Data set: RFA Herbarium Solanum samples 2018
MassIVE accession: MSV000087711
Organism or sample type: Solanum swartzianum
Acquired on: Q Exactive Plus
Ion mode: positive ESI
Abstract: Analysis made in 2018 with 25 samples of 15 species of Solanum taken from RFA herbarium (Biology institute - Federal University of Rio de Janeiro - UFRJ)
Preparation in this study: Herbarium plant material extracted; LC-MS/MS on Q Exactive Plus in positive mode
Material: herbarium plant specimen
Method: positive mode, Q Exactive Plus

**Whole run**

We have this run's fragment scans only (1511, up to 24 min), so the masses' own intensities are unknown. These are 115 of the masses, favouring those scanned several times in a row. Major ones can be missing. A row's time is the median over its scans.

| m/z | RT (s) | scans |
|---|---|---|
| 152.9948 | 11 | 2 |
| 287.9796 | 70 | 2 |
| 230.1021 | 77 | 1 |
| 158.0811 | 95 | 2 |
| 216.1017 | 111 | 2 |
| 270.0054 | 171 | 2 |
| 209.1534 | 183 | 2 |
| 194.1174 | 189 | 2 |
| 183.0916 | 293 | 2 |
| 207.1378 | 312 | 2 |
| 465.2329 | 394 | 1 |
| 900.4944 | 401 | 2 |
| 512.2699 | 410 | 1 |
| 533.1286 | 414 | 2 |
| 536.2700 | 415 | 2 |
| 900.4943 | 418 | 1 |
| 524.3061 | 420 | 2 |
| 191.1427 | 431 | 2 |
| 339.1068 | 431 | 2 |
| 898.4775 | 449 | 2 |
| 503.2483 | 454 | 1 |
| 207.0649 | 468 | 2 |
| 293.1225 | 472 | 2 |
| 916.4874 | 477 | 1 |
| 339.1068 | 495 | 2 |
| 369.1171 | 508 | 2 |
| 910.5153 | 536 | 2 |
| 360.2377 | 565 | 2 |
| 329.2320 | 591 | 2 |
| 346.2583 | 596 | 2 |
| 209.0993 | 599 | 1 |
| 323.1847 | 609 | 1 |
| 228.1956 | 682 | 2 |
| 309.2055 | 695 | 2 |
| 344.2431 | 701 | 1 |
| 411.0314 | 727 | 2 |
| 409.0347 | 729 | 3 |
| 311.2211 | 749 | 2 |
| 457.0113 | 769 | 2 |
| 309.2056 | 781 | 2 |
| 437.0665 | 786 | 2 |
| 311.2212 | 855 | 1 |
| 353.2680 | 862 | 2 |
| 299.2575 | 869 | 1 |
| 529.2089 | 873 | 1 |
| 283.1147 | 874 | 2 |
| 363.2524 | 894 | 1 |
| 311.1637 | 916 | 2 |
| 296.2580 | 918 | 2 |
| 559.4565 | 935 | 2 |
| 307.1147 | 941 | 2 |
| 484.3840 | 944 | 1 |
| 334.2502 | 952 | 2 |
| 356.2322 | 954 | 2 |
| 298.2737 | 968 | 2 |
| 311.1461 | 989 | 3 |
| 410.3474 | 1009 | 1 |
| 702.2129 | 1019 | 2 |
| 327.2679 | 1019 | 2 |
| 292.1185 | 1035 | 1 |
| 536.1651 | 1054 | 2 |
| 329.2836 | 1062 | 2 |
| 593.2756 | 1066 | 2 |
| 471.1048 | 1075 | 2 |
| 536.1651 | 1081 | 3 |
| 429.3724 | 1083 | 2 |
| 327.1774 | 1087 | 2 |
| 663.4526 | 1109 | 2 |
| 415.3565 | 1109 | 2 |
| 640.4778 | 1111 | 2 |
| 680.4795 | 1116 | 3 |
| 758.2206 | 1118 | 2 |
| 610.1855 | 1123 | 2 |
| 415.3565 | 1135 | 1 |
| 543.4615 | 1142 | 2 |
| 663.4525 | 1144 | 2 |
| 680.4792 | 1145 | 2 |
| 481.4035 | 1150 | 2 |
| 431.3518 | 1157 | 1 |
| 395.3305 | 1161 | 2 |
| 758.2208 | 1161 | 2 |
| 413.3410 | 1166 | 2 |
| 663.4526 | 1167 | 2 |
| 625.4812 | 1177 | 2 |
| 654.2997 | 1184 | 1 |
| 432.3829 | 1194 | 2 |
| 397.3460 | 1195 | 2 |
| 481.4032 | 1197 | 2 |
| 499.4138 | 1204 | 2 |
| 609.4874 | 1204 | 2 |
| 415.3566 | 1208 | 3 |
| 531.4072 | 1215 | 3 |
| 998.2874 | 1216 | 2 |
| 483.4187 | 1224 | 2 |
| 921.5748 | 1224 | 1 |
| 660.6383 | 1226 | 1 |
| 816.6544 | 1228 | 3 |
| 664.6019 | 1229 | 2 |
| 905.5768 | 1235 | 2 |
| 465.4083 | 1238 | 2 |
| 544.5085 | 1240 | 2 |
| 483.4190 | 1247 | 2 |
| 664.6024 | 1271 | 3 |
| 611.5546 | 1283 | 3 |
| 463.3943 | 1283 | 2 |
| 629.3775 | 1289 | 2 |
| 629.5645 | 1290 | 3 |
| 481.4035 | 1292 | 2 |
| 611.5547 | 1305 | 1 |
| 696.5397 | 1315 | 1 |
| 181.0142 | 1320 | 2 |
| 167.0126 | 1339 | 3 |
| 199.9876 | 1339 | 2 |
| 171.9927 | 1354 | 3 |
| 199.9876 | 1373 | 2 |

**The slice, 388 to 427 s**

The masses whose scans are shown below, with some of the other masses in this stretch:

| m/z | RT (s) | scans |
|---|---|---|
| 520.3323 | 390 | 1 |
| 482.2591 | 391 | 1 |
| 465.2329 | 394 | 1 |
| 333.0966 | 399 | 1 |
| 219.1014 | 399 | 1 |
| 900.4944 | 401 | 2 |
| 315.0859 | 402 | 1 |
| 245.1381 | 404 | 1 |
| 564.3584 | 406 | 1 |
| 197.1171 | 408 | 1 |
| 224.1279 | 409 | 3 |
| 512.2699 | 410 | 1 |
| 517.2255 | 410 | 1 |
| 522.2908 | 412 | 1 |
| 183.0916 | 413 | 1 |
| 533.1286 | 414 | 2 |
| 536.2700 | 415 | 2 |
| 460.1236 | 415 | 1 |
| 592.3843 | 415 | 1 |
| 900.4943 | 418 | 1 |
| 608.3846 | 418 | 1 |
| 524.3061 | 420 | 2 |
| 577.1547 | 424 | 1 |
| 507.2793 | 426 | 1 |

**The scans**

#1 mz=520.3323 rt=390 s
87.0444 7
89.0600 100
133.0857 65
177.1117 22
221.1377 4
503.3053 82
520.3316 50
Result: Tentative: undecaethylene glycol (C22H46O12, [M+NH4]+), OCCOCCOCCOCCOCCOCCOCCOCCOCCOCCOCCO, or a close isomer. (Organic oxygen compounds / Organooxygen compounds).
Fragment ions: 520.3316 precursor; 503.3053 C22H47O12+ (loss of NH3); 221.1377 C10H21O5+; 177.1117 C8H17O4+; 133.0857 C6H13O3+; 89.0600 C4H9O2+; 87.0444 C4H7O2+

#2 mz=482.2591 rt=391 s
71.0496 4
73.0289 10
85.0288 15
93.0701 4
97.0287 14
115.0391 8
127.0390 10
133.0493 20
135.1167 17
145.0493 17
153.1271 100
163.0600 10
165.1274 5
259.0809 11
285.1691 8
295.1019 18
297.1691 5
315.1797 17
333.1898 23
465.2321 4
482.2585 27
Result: Ion formula C21H40NO11+; adduct and structure open. (p = 1.00).
Fragment ions: 482.2585 precursor; 465.2321 C21H37O11+ (loss of NH3); 333.1898 C16H29O7+ (loss of C5H11NO4); 315.1797 C16H27O6+ (loss of C5H13NO5); 295.1019 C11H19O9+ (loss of C10H21NO2); 285.1691 C15H25O5+ (loss of C6H15NO6); 259.0809 C11H15O7+; 165.1274 C11H17O+; 163.0600 C6H11O5+; 153.1271 C10H17O+; 145.0493 C6H9O4+; 135.1167 C10H15+; 133.0493 C5H9O4+; 127.0390 C6H7O3+; 115.0391 C5H7O3+; 97.0287 C5H5O2+; 93.0701 C7H9+; 85.0288 C4H5O2+; 73.0289 C3H5O2+; 71.0496 C4H7O+

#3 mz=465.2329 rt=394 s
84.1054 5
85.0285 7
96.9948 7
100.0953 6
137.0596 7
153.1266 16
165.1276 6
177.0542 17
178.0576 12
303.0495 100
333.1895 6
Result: Tentative composition C21H37O11+. This ion alone may not settle the call. Some main peaks are unassigned, so the spectrum may be mixed.

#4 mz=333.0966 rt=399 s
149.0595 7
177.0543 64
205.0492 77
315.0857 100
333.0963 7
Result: Likely formula C17H16O7 ([M+H]+, ion C17H17O7+). (p = 0.88).
Fragment ions: 333.0963 precursor; 315.0857 C17H15O6+ (loss of H2O); 205.0492 C11H9O4+ (loss of C6H8O3); 177.0543 C10H9O3+ (loss of C7H8O4); 149.0595 C9H9O2+ (loss of C8H8O5)

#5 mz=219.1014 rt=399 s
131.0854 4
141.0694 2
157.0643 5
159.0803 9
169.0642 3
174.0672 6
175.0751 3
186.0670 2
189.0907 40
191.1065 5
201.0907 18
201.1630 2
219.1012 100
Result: Ion formula C13H15O3+; adduct and structure open. (p = 1.00).
Fragment ions: 219.1012 precursor; 201.0907 C13H13O2+ (loss of H2O); 191.1065 C12H15O2+ (loss of CO); 189.0907 C12H13O2+ (loss of CH2O); 175.0751 C11H11O2+ (loss of C2H4O); 174.0672 C11H10O2+•; 169.0642 C12H9O+; 159.0803 C11H11O+ (loss of C2H4O2); 157.0643 C11H9O+ (loss of C2H6O2); 141.0694 C11H9+ (loss of C2H6O3); 131.0854 C10H11+ (loss of C3H4O3)

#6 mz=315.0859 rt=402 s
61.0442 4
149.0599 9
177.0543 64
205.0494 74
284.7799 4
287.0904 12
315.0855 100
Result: Appears at about the same time as scan 4, and the two masses fit one molecule, C17H16O7, as [M+H]+ there and [M+H-H2O]+ here. So this ion is probably C17H15O6+.
Fragment ions: 315.0855 precursor; 287.0904 C16H15O5+ (loss of CO); 205.0494 C11H9O4+ (loss of C6H6O2); 177.0543 C10H9O3+ (loss of C7H6O3); 149.0599 C9H9O2+ (loss of C8H6O4)

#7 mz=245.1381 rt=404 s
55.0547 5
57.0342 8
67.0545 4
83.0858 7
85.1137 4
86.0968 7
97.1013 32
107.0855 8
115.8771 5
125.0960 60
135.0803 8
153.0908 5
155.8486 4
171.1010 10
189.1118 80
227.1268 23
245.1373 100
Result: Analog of Diethyl 2-methyl-3-oxosuccinate (CCOC(=O)C(=O)C(C)C(=O)OCC); mass difference +42.0470, +C3H6. So [M+H]+ of C12H20O5. The scaffold is a hypothesis.
Fragment ions: 245.1373 precursor; 189.1118 C9H17O4+ (loss of C3H4O); 171.1010 C9H15O3+ (loss of C3H6O2); 153.0908 C9H13O2+ (loss of C3H8O3); 135.0803 C9H11O+; 125.0960 C8H13O+ (loss of C4H8O4); 107.0855 C8H11+ (loss of C4H10O5); 97.1013 C7H13+ (loss of C5H8O5); 83.0858 C6H11+ (loss of C6H10O5); 67.0545 C5H7+ (loss of C7H14O5); 57.0342 C3H5O+ (loss of C9H16O4); 55.0547 C4H7+ (loss of C8H14O5)

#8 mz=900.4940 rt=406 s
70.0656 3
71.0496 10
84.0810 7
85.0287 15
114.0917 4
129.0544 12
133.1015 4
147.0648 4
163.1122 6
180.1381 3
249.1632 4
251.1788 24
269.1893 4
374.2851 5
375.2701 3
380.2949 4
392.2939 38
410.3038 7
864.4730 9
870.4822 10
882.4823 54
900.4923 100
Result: Tentative composition C45H74NO17+. (p = 0.88). Likely class: Steroids and steroid derivatives.
Ranked candidates: CC1OC(OC2C(CO)OC(OC3CCC4(C)C(=CCC5C4CC(O)C4(C)C5CC5OC6(CCC(CO)CN6)C(C)C54)C3)C(OC3OC(C)C(O)C(O)C3O)C2O)C(O)C(O)C1O as [M+H]+ 0.15; C=C1CCC2(OC1)OC1CC3C4CC=C5CC(OC6OC(CO)C(OC7OC(CO)C(O)C(O)C7O)C(O)C6OC6OC(C)C(O)C(O)C6O)CCC5(C)C4CCC3(C)C1C2C as [M+NH4]+ 0.04; something else 0.81
Fragment ions: 900.4923 precursor; 882.4823 C45H72NO16+ (loss of H2O); 870.4822 C44H72NO16+ (loss of CH2O); 864.4730 C45H70NO15+ (loss of 2 H2O); 410.3038 C27H40NO2+; 392.2939 C27H38NO+; 380.2949 C26H38NO+; 269.1893 C19H25O+; 251.1788 C19H23+; 249.1632 C19H21+; 180.1381 C11H18NO+; 163.1122 C11H15O+; 147.0648 C6H11O4+; 133.1015 C10H13+; 129.0544 C6H9O3+; 114.0917 C6H12NO+; 85.0287 C4H5O2+; 84.0810 C5H10N+; 71.0496 C4H7O+; 70.0656 C4H8N+

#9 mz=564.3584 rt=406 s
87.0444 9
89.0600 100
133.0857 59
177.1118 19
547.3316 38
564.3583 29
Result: [M+NH4]+ of dodecaethylene glycol (C24H50O13); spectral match. OCCOCCOCCOCCOCCOCCOCCOCCOCCOCCOCCOCCO.
Fragment ions: 564.3583 precursor; 547.3316 C24H51O13+ (loss of NH3); 177.1118 C8H17O4+; 133.0857 C6H13O3+; 89.0600 C4H9O2+; 87.0444 C4H7O2+

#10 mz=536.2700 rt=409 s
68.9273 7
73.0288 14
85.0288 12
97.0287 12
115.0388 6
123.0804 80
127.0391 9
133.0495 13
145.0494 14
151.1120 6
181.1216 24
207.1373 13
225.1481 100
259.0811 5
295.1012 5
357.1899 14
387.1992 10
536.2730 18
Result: Likely formula C24H38O12 ([M+NH4]+, ion C24H42NO12+). (p = 0.96).
Fragment ions: 536.2730 precursor; 357.1899 C18H29O7+ (loss of C6H13NO5); 295.1012 C11H19O9+; 259.0811 C11H15O7+; 225.1481 C13H21O3+; 207.1373 C13H19O2+; 181.1216 C11H17O2+; 151.1120 C10H15O+; 145.0494 C6H9O4+; 133.0495 C5H9O4+; 127.0391 C6H7O3+; 123.0804 C8H11O+; 115.0388 C5H7O3+; 97.0287 C5H5O2+; 85.0288 C4H5O2+; 73.0288 C3H5O2+

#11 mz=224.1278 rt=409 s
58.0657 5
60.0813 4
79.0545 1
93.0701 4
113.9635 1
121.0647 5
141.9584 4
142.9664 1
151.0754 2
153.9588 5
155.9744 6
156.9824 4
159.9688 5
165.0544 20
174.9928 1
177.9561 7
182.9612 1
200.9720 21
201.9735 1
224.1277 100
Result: Tentative composition C12H18NO3+.

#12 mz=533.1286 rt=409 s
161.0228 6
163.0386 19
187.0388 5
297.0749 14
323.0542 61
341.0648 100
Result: Likely formula C25H24O13 ([M+H]+, ion C25H25O13+). (p = 0.85).
Ranked candidates for C25H24O13 [M+H]+: O=C(C=Cc1ccc2c(c1)OC(C(=O)O)C(c1ccc(O)c(O)c1)O2)OC1CC(O)(C(=O)O)CC(O)C1O (in silico) 0.16; something else 0.84
Fragment ions: 341.0648 C18H13O7+ (loss of C7H12O6); 323.0542 C18H11O6+; 297.0749 C17H13O5+; 187.0388 C11H7O3+; 163.0386 C9H7O3+; 161.0228 C9H5O3+

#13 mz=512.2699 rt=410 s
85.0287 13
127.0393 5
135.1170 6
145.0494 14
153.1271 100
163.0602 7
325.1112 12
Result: Likely formula C22H38O12 ([M+NH4]+, ion C22H42NO12+). (p = 0.97).
Fragment ions: 163.0602 C6H11O5+; 153.1271 C10H17O+; 145.0494 C6H9O4+; 135.1170 C10H15+; 127.0393 C6H7O3+; 85.0287 C4H5O2+

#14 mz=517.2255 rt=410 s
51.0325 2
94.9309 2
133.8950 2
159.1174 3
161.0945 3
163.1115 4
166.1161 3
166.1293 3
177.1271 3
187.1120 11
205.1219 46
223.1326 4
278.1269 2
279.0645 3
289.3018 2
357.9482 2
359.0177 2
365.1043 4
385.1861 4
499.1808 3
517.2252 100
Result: Elutes with scan 13, and the two masses fit one molecule, C22H38O12, as [M+NH4]+ there and [M+Na]+ here. So this ion is probably C22H38NaO12+.
Fragment ions: 517.2252 precursor; 385.1861 C19H29O8+; 365.1043 C12H22NaO11+ (loss of C10H16O); 279.0645 C17H11O4+; 223.1326 C13H19O3+; 205.1219 C13H17O2+; 187.1120 C13H15O+; 177.1271 C12H17O+; 163.1115 C11H15O+; 161.0945 C9H14NaO+; 159.1174 C12H15+

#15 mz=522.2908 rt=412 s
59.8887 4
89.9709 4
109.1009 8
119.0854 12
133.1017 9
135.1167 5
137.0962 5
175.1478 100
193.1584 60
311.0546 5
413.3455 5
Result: Likely formula C24H40O11 ([M+NH4]+, ion C24H44NO11+). (p = 0.95). Likely class: Fatty Acyls.
Fragment ions: 193.1584 C13H21O+; 175.1478 C13H19+; 137.0962 C9H13O+; 135.1167 C10H15+; 133.1017 C10H13+; 119.0854 C9H11+; 109.1009 C8H13+

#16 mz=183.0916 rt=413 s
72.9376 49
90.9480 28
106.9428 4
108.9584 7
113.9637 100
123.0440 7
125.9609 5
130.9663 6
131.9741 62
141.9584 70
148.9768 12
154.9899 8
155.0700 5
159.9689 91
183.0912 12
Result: Likely inorganic or metal-containing ion. (p = 0.80)

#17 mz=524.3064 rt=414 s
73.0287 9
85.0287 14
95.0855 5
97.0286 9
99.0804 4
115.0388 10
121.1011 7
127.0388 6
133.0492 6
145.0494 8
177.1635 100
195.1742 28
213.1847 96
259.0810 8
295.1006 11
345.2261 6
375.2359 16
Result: Likely formula C24H42O11 ([M+NH4]+, ion C24H46NO11+). (p = 0.96).
Fragment ions: 345.2261 C18H33O6+ (loss of C6H13NO5); 259.0810 C11H15O7+; 213.1847 C13H25O2+; 195.1742 C13H23O+; 177.1635 C13H21+; 145.0494 C6H9O4+; 133.0492 C5H9O4+; 127.0388 C6H7O3+; 121.1011 C9H13+; 115.0388 C5H7O3+; 99.0804 C6H11O+; 97.0286 C5H5O2+; 95.0855 C7H11+; 85.0287 C4H5O2+; 73.0287 C3H5O2+

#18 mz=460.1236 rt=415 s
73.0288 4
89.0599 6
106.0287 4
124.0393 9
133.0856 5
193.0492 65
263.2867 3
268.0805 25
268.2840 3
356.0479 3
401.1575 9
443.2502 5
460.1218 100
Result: Tentative composition C22H22NO10+. (p = 0.84).
Ranked candidates for C22H21NO10 [M+H]+: Cc1cc(=O)c2c(O)cc(OC3OC(COC(=O)c4cccnc4)C(O)C(O)C3O)cc2o1 (in silico) 0.11; something else 0.89
Fragment ions: 460.1218 precursor; 268.0805 C12H14NO6+ (loss of C10H8O4); 193.0492 C10H9O4+; 133.0856 C6H13O3+; 124.0393 C6H6NO2+; 106.0287 C6H4NO+; 89.0599 C4H9O2+; 73.0288 C3H5O2+

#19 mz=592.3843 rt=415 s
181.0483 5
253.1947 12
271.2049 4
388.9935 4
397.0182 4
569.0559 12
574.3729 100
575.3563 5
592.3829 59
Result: Likely formula C33H53NO8 ([M+H]+, ion C33H54NO8+). (p = 0.92).
Ranked candidates for C33H53NO8 [M+H]+: CC1CNC2(OC3CC4C5CC=C6CC(OC7OC(CO)C(O)C(O)C7O)CCC6(C)C5CCC4(C)C3C2C)C(O)C1 (in silico) 0.11; something else 0.89
Fragment ions: 592.3829 precursor; 575.3563 C33H51O8+ (loss of NH3); 574.3729 C33H52NO7+ (loss of H2O); 271.2049 C19H27O+; 253.1947 C19H25+

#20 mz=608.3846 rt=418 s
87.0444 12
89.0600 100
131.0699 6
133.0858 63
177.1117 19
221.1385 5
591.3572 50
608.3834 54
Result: Formula C26H54O14, ion [M+NH4]+. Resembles HO-PEG13-OH (OCCOCCOCCOCCOCCOCCOCCOCCOCCOCCOCCOCCOCCO) but not peak for peak; possibly an isomer.
Fragment ions: 608.3834 precursor; 221.1385 C10H21O5+; 177.1117 C8H17O4+; 133.0858 C6H13O3+; 89.0600 C4H9O2+; 87.0444 C4H7O2+

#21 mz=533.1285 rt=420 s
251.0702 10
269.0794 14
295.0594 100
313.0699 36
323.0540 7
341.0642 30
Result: Likely formula C25H24O13 ([M+H]+, ion C25H25O13+). (p = 0.93).
Fragment ions: 341.0642 C18H13O7+ (loss of C7H12O6); 323.0540 C18H11O6+; 313.0699 C17H13O6+; 295.0594 C17H11O5+; 251.0702 C16H11O3+

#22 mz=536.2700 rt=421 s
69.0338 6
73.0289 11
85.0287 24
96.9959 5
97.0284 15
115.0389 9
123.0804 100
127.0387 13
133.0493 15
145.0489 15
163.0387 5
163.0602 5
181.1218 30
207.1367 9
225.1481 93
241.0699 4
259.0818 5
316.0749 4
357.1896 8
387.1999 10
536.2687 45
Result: Likely formula C24H38O12 ([M+NH4]+, ion C24H42NO12+). (p = 0.96).
Fragment ions: 536.2687 precursor; 387.1999 C19H31O8+ (loss of C5H11NO4); 357.1896 C18H29O7+ (loss of C6H13NO5); 259.0818 C11H15O7+; 241.0699 C11H13O6+; 225.1481 C13H21O3+; 181.1218 C11H17O2+; 163.0602 C6H11O5+; 163.0387 C9H7O3+; 145.0489 C6H9O4+; 133.0493 C5H9O4+; 127.0387 C6H7O3+; 123.0804 C8H11O+; 115.0389 C5H7O3+; 97.0284 C5H5O2+; 85.0287 C4H5O2+; 73.0289 C3H5O2+; 69.0338 C4H5O+

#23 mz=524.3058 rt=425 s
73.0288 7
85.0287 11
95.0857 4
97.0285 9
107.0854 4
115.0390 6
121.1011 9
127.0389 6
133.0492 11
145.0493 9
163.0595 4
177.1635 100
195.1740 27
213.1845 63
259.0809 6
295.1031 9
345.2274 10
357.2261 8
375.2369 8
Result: Likely formula C24H42O11 ([M+NH4]+, ion C24H46NO11+). (p = 0.96).
Fragment ions: 375.2369 C19H35O7+ (loss of C5H11NO4); 357.2261 C19H33O6+ (loss of C5H13NO5); 345.2274 C18H33O6+ (loss of C6H13NO5); 259.0809 C11H15O7+; 213.1845 C13H25O2+; 195.1740 C13H23O+; 177.1635 C13H21+; 163.0595 C6H11O5+; 145.0493 C6H9O4+; 133.0492 C5H9O4+; 127.0389 C6H7O3+; 121.1011 C9H13+; 115.0390 C5H7O3+; 107.0854 C8H11+; 97.0285 C5H5O2+; 95.0857 C7H11+; 85.0287 C4H5O2+; 73.0288 C3H5O2+

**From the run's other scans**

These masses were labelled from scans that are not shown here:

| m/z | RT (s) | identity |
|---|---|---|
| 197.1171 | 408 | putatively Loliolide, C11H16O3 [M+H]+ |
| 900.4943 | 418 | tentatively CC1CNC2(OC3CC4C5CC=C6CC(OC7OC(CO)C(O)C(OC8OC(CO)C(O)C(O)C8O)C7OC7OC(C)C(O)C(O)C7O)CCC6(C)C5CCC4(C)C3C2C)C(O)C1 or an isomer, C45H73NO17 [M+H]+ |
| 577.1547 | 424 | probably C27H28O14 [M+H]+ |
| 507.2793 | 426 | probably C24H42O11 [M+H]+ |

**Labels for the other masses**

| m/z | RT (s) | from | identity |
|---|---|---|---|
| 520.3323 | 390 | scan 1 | tentatively undecaethylene glycol or an isomer, C22H46O12 [M+NH4]+, usually a lab contaminant |
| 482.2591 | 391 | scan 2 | C21H40NO11+ |
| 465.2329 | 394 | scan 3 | tentatively C21H37O11+ (the spectrum may be mixed) |
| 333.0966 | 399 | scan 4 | probably C17H16O7 [M+H]+ |
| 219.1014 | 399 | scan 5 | C13H15O3+ |
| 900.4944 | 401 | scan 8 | tentatively C45H74NO17+ |
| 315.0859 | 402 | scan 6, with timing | probably [M+H-H2O]+ of the molecule that gives 333.0966 (C17H16O7) |
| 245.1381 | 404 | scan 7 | probably C12H20O5 [M+H]+ |
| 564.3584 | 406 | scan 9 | putatively dodecaethylene glycol, C24H50O13 [M+NH4]+, usually a lab contaminant |
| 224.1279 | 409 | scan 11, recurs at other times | tentatively C12H18NO3+ (perhaps background, or a peak's tail) |
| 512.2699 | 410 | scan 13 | probably C22H38O12 [M+NH4]+ |
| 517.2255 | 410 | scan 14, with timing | probably [M+Na]+ of the molecule that gives 512.2699 (C22H38O12) |
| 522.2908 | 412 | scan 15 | probably C24H40O11 [M+NH4]+ |
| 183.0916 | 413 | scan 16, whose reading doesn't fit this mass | unlabelled |
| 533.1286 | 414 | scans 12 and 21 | probably C25H24O13 [M+H]+ |
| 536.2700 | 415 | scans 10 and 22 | probably C24H38O12 [M+NH4]+ |
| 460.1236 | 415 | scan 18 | tentatively C22H22NO10+ |
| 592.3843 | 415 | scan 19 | probably C33H53NO8 [M+H]+ |
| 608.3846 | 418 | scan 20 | tentatively HO-PEG13-OH or an isomer, C26H54O14 [M+NH4]+, usually a lab contaminant |
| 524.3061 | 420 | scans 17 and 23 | probably C24H42O11 [M+NH4]+ |

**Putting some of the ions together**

- At 399 s, 2 masses probably come from one molecule, C17H16O7: 333.0966 [M+H]+ and 315.0859 [M+H-H2O]+.
- At 410 s, 2 masses probably come from one molecule, C22H38O12: 512.2699 [M+NH4]+ and 517.2255 [M+Na]+.